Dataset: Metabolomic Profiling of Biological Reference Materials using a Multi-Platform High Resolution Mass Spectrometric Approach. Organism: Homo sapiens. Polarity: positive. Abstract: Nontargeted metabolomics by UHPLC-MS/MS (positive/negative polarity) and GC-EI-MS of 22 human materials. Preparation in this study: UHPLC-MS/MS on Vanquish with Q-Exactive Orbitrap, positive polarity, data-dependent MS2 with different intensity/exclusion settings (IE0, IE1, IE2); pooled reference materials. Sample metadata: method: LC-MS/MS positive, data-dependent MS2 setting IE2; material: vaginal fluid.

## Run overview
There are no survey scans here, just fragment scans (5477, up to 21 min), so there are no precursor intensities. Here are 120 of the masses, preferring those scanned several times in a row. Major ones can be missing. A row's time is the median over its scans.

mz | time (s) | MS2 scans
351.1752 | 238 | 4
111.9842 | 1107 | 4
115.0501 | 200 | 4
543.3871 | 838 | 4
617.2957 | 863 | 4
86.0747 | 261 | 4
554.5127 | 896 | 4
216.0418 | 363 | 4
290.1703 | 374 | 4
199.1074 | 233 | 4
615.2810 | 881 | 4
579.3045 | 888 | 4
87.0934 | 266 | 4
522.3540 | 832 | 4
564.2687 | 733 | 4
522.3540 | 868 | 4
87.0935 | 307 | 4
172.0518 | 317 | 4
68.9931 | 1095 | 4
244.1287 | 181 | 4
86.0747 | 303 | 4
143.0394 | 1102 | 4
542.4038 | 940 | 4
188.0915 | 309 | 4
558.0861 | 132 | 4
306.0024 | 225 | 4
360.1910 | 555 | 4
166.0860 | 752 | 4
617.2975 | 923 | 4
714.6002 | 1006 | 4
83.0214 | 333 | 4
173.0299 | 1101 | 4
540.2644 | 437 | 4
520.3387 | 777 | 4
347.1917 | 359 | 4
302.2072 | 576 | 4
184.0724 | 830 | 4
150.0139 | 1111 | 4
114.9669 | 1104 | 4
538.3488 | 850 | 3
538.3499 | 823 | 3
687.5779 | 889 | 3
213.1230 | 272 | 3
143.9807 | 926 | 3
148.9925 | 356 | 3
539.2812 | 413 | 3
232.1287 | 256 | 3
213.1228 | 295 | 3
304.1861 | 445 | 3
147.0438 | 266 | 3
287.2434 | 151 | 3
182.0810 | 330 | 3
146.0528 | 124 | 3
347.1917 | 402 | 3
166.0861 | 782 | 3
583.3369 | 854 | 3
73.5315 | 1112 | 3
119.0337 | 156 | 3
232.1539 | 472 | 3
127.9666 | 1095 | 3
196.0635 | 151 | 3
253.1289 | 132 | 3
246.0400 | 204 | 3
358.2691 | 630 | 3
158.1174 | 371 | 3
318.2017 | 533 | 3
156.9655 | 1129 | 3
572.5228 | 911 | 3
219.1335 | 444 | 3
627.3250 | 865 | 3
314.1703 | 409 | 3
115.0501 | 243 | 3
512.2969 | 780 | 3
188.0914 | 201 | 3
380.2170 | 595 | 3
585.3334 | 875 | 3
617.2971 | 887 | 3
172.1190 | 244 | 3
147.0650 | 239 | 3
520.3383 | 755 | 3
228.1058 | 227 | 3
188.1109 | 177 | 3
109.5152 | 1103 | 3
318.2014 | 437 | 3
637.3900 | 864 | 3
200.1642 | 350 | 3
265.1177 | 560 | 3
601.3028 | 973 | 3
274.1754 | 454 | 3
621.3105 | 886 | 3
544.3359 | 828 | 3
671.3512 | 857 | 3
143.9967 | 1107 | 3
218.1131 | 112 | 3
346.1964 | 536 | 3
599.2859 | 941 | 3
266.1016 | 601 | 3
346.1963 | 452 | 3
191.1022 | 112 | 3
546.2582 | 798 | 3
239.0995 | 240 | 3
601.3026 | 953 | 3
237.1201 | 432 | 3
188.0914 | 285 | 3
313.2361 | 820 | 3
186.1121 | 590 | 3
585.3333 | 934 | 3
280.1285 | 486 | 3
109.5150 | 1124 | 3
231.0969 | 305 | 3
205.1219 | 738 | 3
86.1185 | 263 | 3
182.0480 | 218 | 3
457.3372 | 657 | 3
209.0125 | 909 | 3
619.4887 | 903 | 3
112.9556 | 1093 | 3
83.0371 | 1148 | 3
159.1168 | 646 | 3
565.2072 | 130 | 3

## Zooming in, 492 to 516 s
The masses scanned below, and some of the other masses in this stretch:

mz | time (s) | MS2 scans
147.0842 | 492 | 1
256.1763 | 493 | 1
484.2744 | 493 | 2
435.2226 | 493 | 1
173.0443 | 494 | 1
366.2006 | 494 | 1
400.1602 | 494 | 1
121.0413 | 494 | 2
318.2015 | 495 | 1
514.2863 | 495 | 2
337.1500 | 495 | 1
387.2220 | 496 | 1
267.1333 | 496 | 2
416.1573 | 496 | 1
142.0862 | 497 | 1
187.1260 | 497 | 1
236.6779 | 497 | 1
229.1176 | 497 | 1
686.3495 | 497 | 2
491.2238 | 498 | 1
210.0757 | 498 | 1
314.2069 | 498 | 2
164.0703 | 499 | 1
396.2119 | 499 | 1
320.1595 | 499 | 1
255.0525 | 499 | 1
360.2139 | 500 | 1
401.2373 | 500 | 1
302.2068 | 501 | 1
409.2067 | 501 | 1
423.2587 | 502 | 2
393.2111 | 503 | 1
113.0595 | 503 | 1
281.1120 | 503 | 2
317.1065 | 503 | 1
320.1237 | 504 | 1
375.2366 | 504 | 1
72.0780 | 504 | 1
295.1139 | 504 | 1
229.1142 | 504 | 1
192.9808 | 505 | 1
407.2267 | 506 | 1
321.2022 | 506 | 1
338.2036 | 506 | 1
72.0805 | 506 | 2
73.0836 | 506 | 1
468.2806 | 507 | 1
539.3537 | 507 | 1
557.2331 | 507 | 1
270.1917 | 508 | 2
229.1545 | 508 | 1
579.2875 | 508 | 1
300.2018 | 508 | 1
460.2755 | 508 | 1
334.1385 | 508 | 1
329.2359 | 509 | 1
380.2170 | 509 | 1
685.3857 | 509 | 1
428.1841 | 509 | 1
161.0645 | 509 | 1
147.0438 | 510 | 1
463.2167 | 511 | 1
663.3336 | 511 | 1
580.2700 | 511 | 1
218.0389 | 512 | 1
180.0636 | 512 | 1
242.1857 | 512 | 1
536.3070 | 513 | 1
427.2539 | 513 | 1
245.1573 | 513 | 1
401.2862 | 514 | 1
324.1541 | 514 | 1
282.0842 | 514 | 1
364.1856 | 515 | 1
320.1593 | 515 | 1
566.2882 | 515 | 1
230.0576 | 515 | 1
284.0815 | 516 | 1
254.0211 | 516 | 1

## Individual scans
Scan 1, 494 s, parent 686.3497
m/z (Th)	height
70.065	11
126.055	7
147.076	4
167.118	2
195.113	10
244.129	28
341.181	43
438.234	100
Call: Low-mass fragments fit 126.055 C6H8NO2+, 70.065 C4H8N+. No confident formula. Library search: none.

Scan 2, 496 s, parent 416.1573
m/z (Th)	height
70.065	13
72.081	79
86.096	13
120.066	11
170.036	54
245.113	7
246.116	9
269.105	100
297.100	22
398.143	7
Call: Likely formula C18H26ClN3O6 ([M+H]+, ion C18H27ClN3O6+). Class: Carboxylic acids and derivatives.
Assigned peaks: 297.100: C14H18ClN2O3+; 269.105: C13H18ClN2O2+; 245.113: C10H17N2O5+; 170.036: C8H9ClNO+; 120.066: C4H10NO3+; 86.096: C5H12N+; 72.081: C4H10N+; 70.065: C4H8N+
Structure candidates for C18H26ClN3O6 [M+H]+, most likely first: 0.13 CC(C)C(NC(=O)C(N)Cc1ccc(O)c(Cl)c1)C(=O)NC(C(=O)O)C(C)O (in silico); 0.10 CC(C)C(N)C(=O)NC(Cc1ccc(O)c(Cl)c1)C(=O)NC(C(=O)O)C(C)O (in silico); 0.77 none of these

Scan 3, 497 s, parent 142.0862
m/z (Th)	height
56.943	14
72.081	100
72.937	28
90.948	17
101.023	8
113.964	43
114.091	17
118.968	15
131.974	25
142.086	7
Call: Best ion formula, uncertain: C7H12NO2+.

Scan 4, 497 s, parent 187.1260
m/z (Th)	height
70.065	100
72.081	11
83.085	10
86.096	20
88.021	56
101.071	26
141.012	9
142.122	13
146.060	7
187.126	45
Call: Likely formula C9H18N2S ([M+H]+, ion C9H19N2S+).
Assigned peaks: 187.126: precursor; 88.021: C3H6NS+ (loss of C6H13N); 86.096: C5H12N+; 83.085: C6H11+; 72.081: C4H10N+; 70.065: C4H8N+

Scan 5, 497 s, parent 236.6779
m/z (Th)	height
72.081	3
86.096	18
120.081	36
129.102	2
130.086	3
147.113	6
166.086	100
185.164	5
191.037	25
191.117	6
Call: No confident formula. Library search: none.

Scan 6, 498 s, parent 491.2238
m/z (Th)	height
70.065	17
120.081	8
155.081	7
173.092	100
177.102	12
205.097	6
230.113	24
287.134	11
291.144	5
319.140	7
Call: Likely formula C22H30N6O7 ([M+H]+, ion C22H31N6O7+). Class: Polypeptides.
Assigned peaks: 319.140: C15H19N4O4+; 287.134: C11H19N4O5+; 230.113: C9H16N3O4+; 205.097: C11H13N2O2+; 177.102: C10H13N2O+; 173.092: C7H13N2O3+; 155.081: C7H11N2O2+; 120.081: C8H10N+; 70.065: C4H8N+
Structure candidates for C22H30N6O7 [M+H]+, most likely first: 0.21 NCC(=O)NC(Cc1ccccc1)C(=O)NCC(=O)NCC(=O)N1CCCC1C(=O)NCC(=O)O (in silico); 0.79 none of these

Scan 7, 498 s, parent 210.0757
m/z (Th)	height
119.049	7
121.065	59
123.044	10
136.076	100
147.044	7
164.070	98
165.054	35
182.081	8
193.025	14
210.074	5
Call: [M+H]+ of C10H11NO4; best candidate, uncertain: N-Formyl-tyrosine, O=CNC(Cc1ccc(O)cc1)C(=O)O.
Assigned peaks: 210.074: precursor; 182.081: C9H12NO3+ (loss of CO); 165.054: C9H9O3+ (loss of CH3NO); 164.070: C9H10NO2+ (loss of CH2O2); 147.044: C9H7O2+ (loss of CH5NO2); 136.076: C8H10NO+ (loss of C2H2O3); 123.044: C7H7O2+ (loss of C3H5NO2); 121.065: C8H9O+ (loss of C2H3NO3); 119.049: C8H7O+ (loss of C2H5NO3)
Structure candidates for C10H11NO4 [M+H]+, most likely first: 0.67 N-Formyl-tyrosine, O=CNC(Cc1ccc(O)cc1)C(=O)O; 0.04 [5-(2-formamidoethyl)-2-hydroxyphenyl] formate, O=CNCCc1ccc(O)c(OC=O)c1; 0.29 none of these

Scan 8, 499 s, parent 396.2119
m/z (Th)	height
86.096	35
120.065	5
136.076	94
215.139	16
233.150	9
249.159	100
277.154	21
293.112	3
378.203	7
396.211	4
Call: [M+H]+ of C19H29N3O6; a weak lead is Tyr-Leu-Thr, CC(C)CC(NC(=O)C(N)Cc1ccc(O)cc1)C(=O)NC(C(=O)O)C(C)O or something close to it.
Assigned peaks: 396.211: precursor; 378.203: C19H28N3O5+ (loss of H2O); 277.154: C15H21N2O3+; 249.159: C14H21N2O2+; 233.150: C10H21N2O4+; 215.139: C10H19N2O3+; 136.076: C8H10NO+; 120.065: C4H10NO3+; 86.096: C5H12N+

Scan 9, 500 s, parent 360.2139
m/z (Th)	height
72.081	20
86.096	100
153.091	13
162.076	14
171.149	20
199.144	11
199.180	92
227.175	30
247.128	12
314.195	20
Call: [M+H]+ of C16H29N3O6; a weak lead is Leu-Val-Glu, CC(C)CC(N)C(=O)NC(C(=O)NC(CCC(=O)O)C(=O)O)C(C)C or something close to it.
Assigned peaks: 247.128: C10H19N2O5+; 227.175: C12H23N2O2+; 199.180: C11H23N2O+; 199.144: C10H19N2O2+; 171.149: C9H19N2O+; 162.076: C6H12NO4+; 153.091: C9H13O2+; 86.096: C5H12N+; 72.081: C4H10N+

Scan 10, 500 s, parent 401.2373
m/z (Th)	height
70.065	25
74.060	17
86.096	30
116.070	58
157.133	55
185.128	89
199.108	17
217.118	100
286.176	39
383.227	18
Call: Mass differences fit H2O to 383.227. Low-mass fragments fit 157.133 C8H17N2O+, 116.070 C5H10NO2+, 86.096 C5H12N+, 74.060 C3H8NO+, 70.065 C4H8N+. Possible markers: 86.096 (leucine or isoleucine immonium), 70.065 (proline immonium). Candidate ion formulas, none certain: C18H33N4O6+, score 0.43. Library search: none.

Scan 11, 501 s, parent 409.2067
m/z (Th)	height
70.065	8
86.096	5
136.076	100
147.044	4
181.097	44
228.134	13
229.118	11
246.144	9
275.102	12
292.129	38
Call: Likely formula C19H28N4O6 ([M+H]+, ion C19H29N4O6+).
Assigned peaks: 292.129: C14H18N3O4+; 275.102: C14H15N2O4+; 246.144: C10H20N3O4+; 229.118: C10H17N2O4+; 228.134: C10H18N3O3+; 181.097: C9H13N2O2+; 147.044: C9H7O2+; 136.076: C8H10NO+; 86.096: C5H12N+; 70.065: C4H8N+
Structure candidates for C19H28N4O6 [M+H]+, most likely first: 0.50 Tyr-Gln-Val, CC(C)C(NC(=O)C(CCC(N)=O)NC(=O)C(N)Cc1ccc(O)cc1)C(=O)O; 0.50 none of these

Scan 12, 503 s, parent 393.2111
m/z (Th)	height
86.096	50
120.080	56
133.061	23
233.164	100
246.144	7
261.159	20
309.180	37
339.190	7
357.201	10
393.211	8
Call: [M+H]+ of C19H28N4O5; a weak lead is Leu-Phe-Asn, CC(C)CC(N)C(=O)NC(Cc1ccccc1)C(=O)NC(CC(N)=O)C(=O)O or something close to it. Class: Polypeptides.
Assigned peaks: 393.211: precursor; 339.190: C17H27N2O5+ (loss of C2H2N2); 309.180: C16H25N2O4+ (loss of C3H4N2O); 261.159: C15H21N2O2+; 246.144: C10H20N3O4+; 233.164: C14H21N2O+; 133.061: C4H9N2O3+; 120.080: C8H10N+; 86.096: C5H12N+
Structure candidates for C19H28N4O5 [M+H]+, most likely first: 0.07 Leu-Phe-Asn, CC(C)CC(N)C(=O)NC(Cc1ccccc1)C(=O)NC(CC(N)=O)C(=O)O; 0.04 Ile-Phe-Asn, CCC(C)C(N)C(=O)NC(Cc1ccccc1)C(=O)NC(CC(N)=O)C(=O)O; 0.89 none of these

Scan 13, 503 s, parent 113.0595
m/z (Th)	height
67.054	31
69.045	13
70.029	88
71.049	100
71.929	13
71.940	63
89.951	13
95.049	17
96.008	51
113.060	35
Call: Likely formula C6H8O2 ([M+H]+, ion C6H9O2+).

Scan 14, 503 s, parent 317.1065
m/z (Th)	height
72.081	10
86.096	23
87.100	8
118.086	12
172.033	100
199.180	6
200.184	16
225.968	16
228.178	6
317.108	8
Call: Low-mass fragments fit 86.096 C5H12N+, 72.081 C4H10N+. Possible markers: 86.096 (leucine or isoleucine immonium). Candidate ion formulas, none certain: C15H17N4O2S+, score 0.09. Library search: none.

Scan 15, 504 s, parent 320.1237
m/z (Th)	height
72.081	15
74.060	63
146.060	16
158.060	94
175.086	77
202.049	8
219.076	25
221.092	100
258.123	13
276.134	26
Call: Likely formula C15H17N3O5 ([M+H]+, ion C15H18N3O5+).
Assigned peaks: 276.134: C14H18N3O3+ (loss of CO2); 258.123: C14H16N3O2+ (loss of CH2O3); 221.092: C11H13N2O3+ (loss of C4H5NO2); 219.076: C11H11N2O3+; 202.049: C11H8NO3+; 175.086: C10H11N2O+; 158.060: C10H8NO+; 146.060: C9H8NO+; 74.060: C3H8NO+; 72.081: C4H10N+

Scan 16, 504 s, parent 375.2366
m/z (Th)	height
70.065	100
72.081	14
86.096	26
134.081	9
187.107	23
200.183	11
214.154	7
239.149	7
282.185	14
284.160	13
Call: Low-mass fragments fit 134.081 C5H12NO3+, 86.096 C5H12N+, 72.081 C4H10N+, 70.065 C4H8N+. Possible markers: 86.096 (leucine or isoleucine immonium), 70.065 (proline immonium). No confident formula. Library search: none.

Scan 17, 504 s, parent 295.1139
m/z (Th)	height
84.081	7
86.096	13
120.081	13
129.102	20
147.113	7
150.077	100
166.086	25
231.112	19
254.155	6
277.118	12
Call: Low-mass fragments fit 150.077 C6H8N5+, 147.113 C6H15N2O2+, 129.102 C6H13N2O+, 86.096 C5H12N+, 84.081 C5H10N+. Candidate ion formulas, none certain: C11H15N6O4+, score 0.19. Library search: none.

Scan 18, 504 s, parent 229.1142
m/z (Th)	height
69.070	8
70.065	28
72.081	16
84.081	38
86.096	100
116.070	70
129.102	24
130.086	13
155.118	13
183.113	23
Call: Low-mass fragments fit 130.086 C6H12NO2+, 129.102 C6H13N2O+, 116.070 C5H10NO2+, 86.096 C5H12N+, 84.081 C5H10N+, 72.081 C4H10N+, 70.065 C4H8N+, 69.070 C5H9+. Possible markers: 86.096 (leucine or isoleucine immonium), 84.081 (lysine or pipecolate immonium), 70.065 (proline immonium). No confident formula. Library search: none.

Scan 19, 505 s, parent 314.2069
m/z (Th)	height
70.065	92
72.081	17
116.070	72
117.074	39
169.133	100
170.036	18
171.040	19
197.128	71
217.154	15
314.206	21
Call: [M+H]+ of C15H27N3O4; a weak lead is Pro-Val-Val, CC(C)C(NC(=O)C(NC(=O)C1CCCN1)C(C)C)C(=O)O or something close to it.
Assigned peaks: 314.206: precursor; 217.154: C10H21N2O3+ (loss of C5H7NO); 197.128: C10H17N2O2+; 171.040: C6H7N2O4+; 170.036: C11H6O2+•; 169.133: C9H17N2O+; 116.070: C5H10NO2+; 72.081: C4H10N+; 70.065: C4H8N+

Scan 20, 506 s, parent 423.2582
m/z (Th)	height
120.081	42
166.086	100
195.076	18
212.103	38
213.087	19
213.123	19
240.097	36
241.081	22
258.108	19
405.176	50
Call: Best ion formula, uncertain: C21H35N4O5+. This scan alone may not settle the call.
Assigned peaks: 258.108: C10H16N3O5+; 241.081: C10H13N2O5+; 240.097: C10H14N3O4+; 213.123: C10H17N2O3+; 213.087: C9H13N2O4+; 212.103: C9H14N3O3+; 195.076: C9H11N2O3+; 166.086: C9H12NO2+; 120.081: C8H10N+
Structure candidates for C21H34N4O5 [M+H]+, most likely first: 0.08 CC(C)CC(N)C(=O)N1CCCC1C(=O)N1CCCC1C(=O)N1CCCC1C(=O)O (in silico); 0.06 CCC(C)C(N)C(=O)N1CCCC1C(=O)N1CCCC1C(=O)N1CCCC1C(=O)O (in silico); 0.86 none of these

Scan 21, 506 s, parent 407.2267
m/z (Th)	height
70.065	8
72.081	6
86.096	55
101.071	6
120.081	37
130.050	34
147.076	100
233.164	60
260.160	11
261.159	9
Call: [M+H]+ of C20H30N4O5; a weak lead is Leu-Phe-Gln, CC(C)CC(N)C(=O)NC(Cc1ccccc1)C(=O)NC(CCC(N)=O)C(=O)O or something close to it. Class: Polypeptides.
Assigned peaks: 261.159: C15H21N2O2+; 260.160: C11H22N3O4+; 233.164: C14H21N2O+; 147.076: C5H11N2O3+; 130.050: C5H8NO3+; 120.081: C8H10N+; 101.071: C4H9N2O+; 86.096: C5H12N+; 72.081: C4H10N+; 70.065: C4H8N+
Structure candidates for C20H30N4O5 [M+H]+, most likely first: 0.21 Leu-Phe-Gln, CC(C)CC(N)C(=O)NC(Cc1ccccc1)C(=O)NC(CCC(N)=O)C(=O)O; 0.18 Ile-Phe-Gln, CCC(C)C(N)C(=O)NC(Cc1ccccc1)C(=O)NC(CCC(N)=O)C(=O)O; 0.61 none of these

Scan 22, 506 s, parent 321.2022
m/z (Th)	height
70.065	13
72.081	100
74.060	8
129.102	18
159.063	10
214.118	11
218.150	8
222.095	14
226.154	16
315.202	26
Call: Low-mass fragments fit 129.102 C6H13N2O+, 74.060 C3H8NO+, 72.081 C4H10N+, 70.065 C4H8N+. No confident formula. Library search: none.

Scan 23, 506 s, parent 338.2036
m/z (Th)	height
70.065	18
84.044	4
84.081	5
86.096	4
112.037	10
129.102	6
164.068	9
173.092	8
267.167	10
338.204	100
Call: Likely formula C15H29N3O4 ([M+Na]+, ion C15H29N3NaO4+).
Assigned peaks: 338.204: precursor; 267.167: C12H24N2NaO3+ (loss of C3H5NO); 173.092: C7H13N2O3+; 164.068: C7H11NNaO2+; 129.102: C6H13N2O+; 112.037: C3H7NNaO2+; 86.096: C5H12N+; 84.081: C5H10N+; 84.044: C4H6NO+; 70.065: C4H8N+

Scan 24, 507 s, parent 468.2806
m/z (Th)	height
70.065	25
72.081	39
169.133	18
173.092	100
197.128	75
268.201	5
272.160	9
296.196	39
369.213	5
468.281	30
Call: Likely formula C22H37N5O6 ([M+H]+, ion C22H38N5O6+).
Assigned peaks: 468.281: precursor; 369.213: C17H29N4O5+ (loss of C5H9NO); 296.196: C15H26N3O3+; 272.160: C12H22N3O4+; 268.201: C14H26N3O2+; 197.128: C10H17N2O2+; 173.092: C7H13N2O3+; 169.133: C9H17N2O+; 72.081: C4H10N+; 70.065: C4H8N+
Structure candidates for C22H37N5O6 [M+H]+, most likely first: 0.20 CC(C)C(N)C(=O)N1CCCC1C(=O)NC(C(=O)N1CCCC1C(=O)NCC(=O)O)C(C)C (in silico); 0.80 none of these

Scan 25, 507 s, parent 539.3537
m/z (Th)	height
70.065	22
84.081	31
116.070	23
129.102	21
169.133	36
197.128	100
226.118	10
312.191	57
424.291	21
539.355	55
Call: Likely formula C26H46N6O6 ([M+H]+, ion C26H47N6O6+). Class: Polypeptides.
Assigned peaks: 539.355: precursor; 424.291: C21H38N5O4+; 312.191: C15H26N3O4+; 226.118: C10H16N3O3+; 197.128: C10H17N2O2+; 169.133: C9H17N2O+; 129.102: C6H13N2O+; 116.070: C5H10NO2+; 84.081: C5H10N+; 70.065: C4H8N+

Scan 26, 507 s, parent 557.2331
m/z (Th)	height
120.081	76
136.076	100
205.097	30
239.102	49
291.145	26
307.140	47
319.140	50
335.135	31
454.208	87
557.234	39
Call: Likely formula C26H32N6O8 ([M+H]+, ion C26H33N6O8+). Class: Polypeptides.
Assigned peaks: 557.234: precursor; 454.208: C23H28N5O5+; 335.135: C15H19N4O5+; 319.140: C15H19N4O4+; 307.140: C14H19N4O4+; 291.145: C14H19N4O3+; 239.102: C11H15N2O4+; 205.097: C11H13N2O2+; 136.076: C8H10NO+; 120.081: C8H10N+
Structure candidates for C26H32N6O8 [M+H]+, most likely first: 0.07 NC(Cc1ccccc1)C(=O)NCC(=O)NCC(=O)NCC(=O)NC(Cc1ccc(O)cc1)C(=O)NCC(=O)O (in silico); 0.03 NC(Cc1ccc(O)cc1)C(=O)NCC(=O)NCC(=O)NCC(=O)NC(Cc1ccccc1)C(=O)NCC(=O)O (in silico); 0.90 none of these

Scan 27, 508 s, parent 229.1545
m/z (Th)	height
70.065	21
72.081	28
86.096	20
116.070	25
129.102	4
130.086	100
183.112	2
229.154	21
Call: Likely formula C11H20N2O3 ([M+H]+, ion C11H21N2O3+).
Assigned peaks: 229.154: precursor; 130.086: C6H12NO2+ (loss of C5H9NO); 129.102: C6H13N2O+; 116.070: C5H10NO2+; 86.096: C5H12N+; 72.081: C4H10N+; 70.065: C4H8N+

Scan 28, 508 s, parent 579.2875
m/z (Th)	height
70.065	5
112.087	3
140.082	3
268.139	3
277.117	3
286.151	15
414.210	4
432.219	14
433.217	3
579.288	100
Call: Likely formula C25H38N8O8 ([M+H]+, ion C25H39N8O8+). Class: Polypeptides.
Assigned peaks: 579.288: precursor; 433.217: C17H31N5O8+•; 432.219: C16H30N7O7+; 414.210: C16H28N7O6+; 286.151: C11H20N5O4+; 277.117: C14H17N2O4+; 140.082: C6H10N3O+; 112.087: C5H10N3+; 70.065: C4H8N+
Structure candidates for C25H38N8O8 [M+H]+, most likely first: 0.19 CC(=O)NC(CO)C(=O)NC(CCCNC(=N)N)C(=O)NC(CCC(N)=O)C(=O)NC(Cc1ccccc1)C(=O)O (in silico); 0.81 none of these

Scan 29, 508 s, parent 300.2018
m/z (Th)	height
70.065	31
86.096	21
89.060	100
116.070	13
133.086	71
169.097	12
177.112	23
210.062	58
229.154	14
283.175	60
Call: Composition C12H30NO7+; not identified further. Class: Organooxygen compounds.
Assigned peaks: 283.175: C12H27O7+ (loss of NH3); 133.086: C6H13O3+; 89.060: C4H9O2+

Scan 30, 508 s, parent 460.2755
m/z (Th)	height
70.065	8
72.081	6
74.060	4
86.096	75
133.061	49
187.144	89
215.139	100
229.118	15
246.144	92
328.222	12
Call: Likely formula C20H37N5O7 ([M+H]+, ion C20H38N5O7+).
Assigned peaks: 328.222: C16H30N3O4+; 246.144: C10H20N3O4+; 229.118: C10H17N2O4+; 215.139: C10H19N2O3+; 187.144: C9H19N2O2+; 133.061: C4H9N2O3+; 86.096: C5H12N+; 72.081: C4H10N+; 70.065: C4H8N+

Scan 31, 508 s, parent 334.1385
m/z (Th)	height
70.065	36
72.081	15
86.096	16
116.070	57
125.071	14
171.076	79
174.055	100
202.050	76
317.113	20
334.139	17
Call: Likely NC(CC(=O)c1ccccc1NC=O)C(=O)N1CCCC1C(=O)O or a close isomer (C16H19N3O5, [M+H]+). Class: Carboxylic acids and derivatives.
Assigned peaks: 334.139: precursor; 317.113: C16H17N2O5+ (loss of NH3); 202.050: C11H8NO3+; 174.055: C10H8NO2+; 171.076: C7H11N2O3+; 125.071: C6H9N2O+; 116.070: C5H10NO2+; 86.096: C5H12N+; 72.081: C4H10N+; 70.065: C4H8N+

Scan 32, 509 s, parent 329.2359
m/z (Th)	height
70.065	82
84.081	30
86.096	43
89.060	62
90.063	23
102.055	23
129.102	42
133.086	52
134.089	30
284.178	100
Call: Mass differences fit C2H7N to 284.178. Low-mass fragments fit 129.102 C6H13N2O+, 102.055 C4H8NO2+, 89.060 C4H9O2+, 86.096 C5H12N+, 84.081 C5H10N+, 70.065 C4H8N+. Possible markers: 89.060 (polyethylene glycol unit), 86.096 (leucine or isoleucine immonium), 84.081 (lysine or pipecolate immonium). No confident formula. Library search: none.

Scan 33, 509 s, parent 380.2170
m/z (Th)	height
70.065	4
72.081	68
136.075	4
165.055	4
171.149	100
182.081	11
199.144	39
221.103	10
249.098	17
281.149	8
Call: Likely Val-Val-Tyr, CC(C)C(N)C(=O)NC(C(=O)NC(Cc1ccc(O)cc1)C(=O)O)C(C)C or a close isomer (C19H29N3O5, [M+H]+).
Assigned peaks: 281.149: C14H21N2O4+ (loss of C5H9NO); 199.144: C10H19N2O2+; 182.081: C9H12NO3+; 171.149: C9H19N2O+; 136.075: C8H10NO+; 72.081: C4H10N+

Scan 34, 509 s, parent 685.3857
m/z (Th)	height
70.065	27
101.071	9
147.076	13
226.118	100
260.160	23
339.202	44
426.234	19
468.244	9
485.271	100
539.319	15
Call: Likely formula C30H52N8O10 ([M+H]+, ion C30H53N8O10+). Class: Polypeptides.
Assigned peaks: 485.271: C21H37N6O7+; 468.244: C21H34N5O7+; 260.160: C11H22N3O4+; 226.118: C10H16N3O3+; 147.076: C5H11N2O3+; 101.071: C4H9N2O+; 70.065: C4H8N+

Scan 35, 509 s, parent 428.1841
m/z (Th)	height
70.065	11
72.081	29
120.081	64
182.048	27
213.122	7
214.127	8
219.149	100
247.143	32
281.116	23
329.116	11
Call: Low-mass fragments fit 120.081 C8H10N+, 72.081 C4H10N+, 70.065 C4H8N+. Possible markers: 120.081 (phenylalanine immonium). Candidate ion formulas, none certain: C19H30N3O6S+, score 0.25. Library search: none.

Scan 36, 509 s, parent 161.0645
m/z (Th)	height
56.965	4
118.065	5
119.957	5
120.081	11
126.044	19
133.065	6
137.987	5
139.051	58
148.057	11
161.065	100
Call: No confident formula. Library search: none.

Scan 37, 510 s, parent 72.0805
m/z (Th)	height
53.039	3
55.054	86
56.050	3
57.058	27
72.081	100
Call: Composition C4H10N+; not identified further. Possibly formed in the source.
Assigned peaks: 72.081: precursor; 56.050: C3H6N+ (loss of CH4); 55.054: C4H7+ (loss of NH3)

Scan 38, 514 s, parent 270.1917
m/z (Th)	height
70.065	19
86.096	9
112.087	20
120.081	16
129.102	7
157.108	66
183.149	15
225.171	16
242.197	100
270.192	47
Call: Best ion formula, uncertain: C12H24N5O2+. Class: Carboxylic acids and derivatives.
Assigned peaks: 270.192: precursor; 242.197: C11H24N5O+ (loss of CO); 225.171: C11H21N4O+ (loss of CH3NO); 183.149: C10H19N2O+ (loss of C2H5N3O); 157.108: C6H13N4O+; 129.102: C6H13N2O+; 120.081: C8H10N+; 112.087: C5H10N3+; 86.096: C5H12N+; 70.065: C4H8N+

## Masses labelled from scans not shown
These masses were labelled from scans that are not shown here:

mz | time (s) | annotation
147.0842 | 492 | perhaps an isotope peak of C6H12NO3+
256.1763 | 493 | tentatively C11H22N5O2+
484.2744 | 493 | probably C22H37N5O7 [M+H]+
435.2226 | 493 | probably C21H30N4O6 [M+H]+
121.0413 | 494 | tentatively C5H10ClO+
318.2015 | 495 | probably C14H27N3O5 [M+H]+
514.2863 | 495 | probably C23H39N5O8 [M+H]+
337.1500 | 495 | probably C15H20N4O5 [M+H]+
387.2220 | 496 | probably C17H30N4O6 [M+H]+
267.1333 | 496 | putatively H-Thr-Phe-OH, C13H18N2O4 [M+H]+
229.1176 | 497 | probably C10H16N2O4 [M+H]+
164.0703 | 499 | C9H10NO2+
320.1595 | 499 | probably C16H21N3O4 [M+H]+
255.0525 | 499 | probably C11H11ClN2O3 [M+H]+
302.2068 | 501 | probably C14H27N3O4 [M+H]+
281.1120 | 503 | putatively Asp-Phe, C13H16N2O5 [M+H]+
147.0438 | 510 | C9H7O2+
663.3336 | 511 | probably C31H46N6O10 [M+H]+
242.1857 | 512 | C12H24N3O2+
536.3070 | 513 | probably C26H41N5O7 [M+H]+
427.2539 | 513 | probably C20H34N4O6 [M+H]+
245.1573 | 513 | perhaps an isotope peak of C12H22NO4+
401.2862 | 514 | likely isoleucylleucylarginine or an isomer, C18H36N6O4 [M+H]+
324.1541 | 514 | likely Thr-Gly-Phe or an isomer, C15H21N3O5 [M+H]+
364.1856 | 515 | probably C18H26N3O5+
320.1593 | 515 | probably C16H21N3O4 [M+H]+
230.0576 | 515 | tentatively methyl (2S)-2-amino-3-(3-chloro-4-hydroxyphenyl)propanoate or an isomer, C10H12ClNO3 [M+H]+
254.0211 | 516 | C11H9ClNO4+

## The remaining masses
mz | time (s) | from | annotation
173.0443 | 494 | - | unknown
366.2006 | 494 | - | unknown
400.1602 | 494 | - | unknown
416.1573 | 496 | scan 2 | probably C18H26ClN3O6 [M+H]+
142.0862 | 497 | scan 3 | tentatively C7H12NO2+
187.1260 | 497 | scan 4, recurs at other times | probably C9H18N2S [M+H]+ (perhaps background, or a peak's tail)
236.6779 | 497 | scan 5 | unknown
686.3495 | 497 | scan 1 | unknown
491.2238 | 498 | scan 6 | probably C22H30N6O7 [M+H]+
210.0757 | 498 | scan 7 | tentatively N-Formyl-tyrosine, C10H11NO4 [M+H]+
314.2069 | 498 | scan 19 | tentatively Pro-Val-Val or an isomer, C15H27N3O4 [M+H]+
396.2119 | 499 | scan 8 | tentatively Tyr-Leu-Thr or an isomer, C19H29N3O6 [M+H]+
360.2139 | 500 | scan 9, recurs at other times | tentatively Leu-Val-Glu or an isomer, C16H29N3O6 [M+H]+ (perhaps background, or a peak's tail)
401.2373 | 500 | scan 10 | unknown
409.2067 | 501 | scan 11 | probably C19H28N4O6 [M+H]+
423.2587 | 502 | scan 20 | tentatively C21H35N4O5+
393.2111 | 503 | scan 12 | tentatively Leu-Phe-Asn or an isomer, C19H28N4O5 [M+H]+
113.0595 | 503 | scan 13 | probably C6H8O2 [M+H]+
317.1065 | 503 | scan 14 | unknown
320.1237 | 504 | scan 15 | probably C15H17N3O5 [M+H]+
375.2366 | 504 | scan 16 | unknown
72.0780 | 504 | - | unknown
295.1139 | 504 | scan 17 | unknown
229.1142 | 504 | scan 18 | unknown
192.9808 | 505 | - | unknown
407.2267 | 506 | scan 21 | tentatively Leu-Phe-Gln or an isomer, C20H30N4O5 [M+H]+
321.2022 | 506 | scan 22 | unknown
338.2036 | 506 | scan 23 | probably C15H29N3O4 [M+Na]+
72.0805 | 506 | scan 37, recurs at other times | C4H10N+ (perhaps background, or a peak's tail)
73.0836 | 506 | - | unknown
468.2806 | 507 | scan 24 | probably C22H37N5O6 [M+H]+
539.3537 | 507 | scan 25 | probably C26H46N6O6 [M+H]+
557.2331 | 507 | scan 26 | probably C26H32N6O8 [M+H]+
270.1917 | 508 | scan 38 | tentatively C12H24N5O2+
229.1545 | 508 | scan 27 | probably C11H20N2O3 [M+H]+
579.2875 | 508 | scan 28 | probably C25H38N8O8 [M+H]+
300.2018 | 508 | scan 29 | C12H30NO7+
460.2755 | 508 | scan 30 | probably C20H37N5O7 [M+H]+
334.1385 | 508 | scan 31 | likely NC(CC(=O)c1ccccc1NC=O)C(=O)N1CCCC1C(=O)O or an isomer, C16H19N3O5 [M+H]+
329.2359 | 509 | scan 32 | unknown
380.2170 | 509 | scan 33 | likely Val-Val-Tyr or an isomer, C19H29N3O5 [M+H]+
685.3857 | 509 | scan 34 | probably C30H52N8O10 [M+H]+
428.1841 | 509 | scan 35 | unknown
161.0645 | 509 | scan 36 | unknown
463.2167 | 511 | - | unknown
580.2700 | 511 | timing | probably [M+2Na-H]+ of the molecule that gives 536.3070 (C26H41N5O7)
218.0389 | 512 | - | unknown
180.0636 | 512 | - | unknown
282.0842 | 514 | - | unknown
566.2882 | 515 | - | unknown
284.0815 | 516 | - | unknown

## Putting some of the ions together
- At 513 s, 2 masses probably come from one molecule, C26H41N5O7: 536.3070 [M+H]+ and 580.2700 [M+2Na-H]+.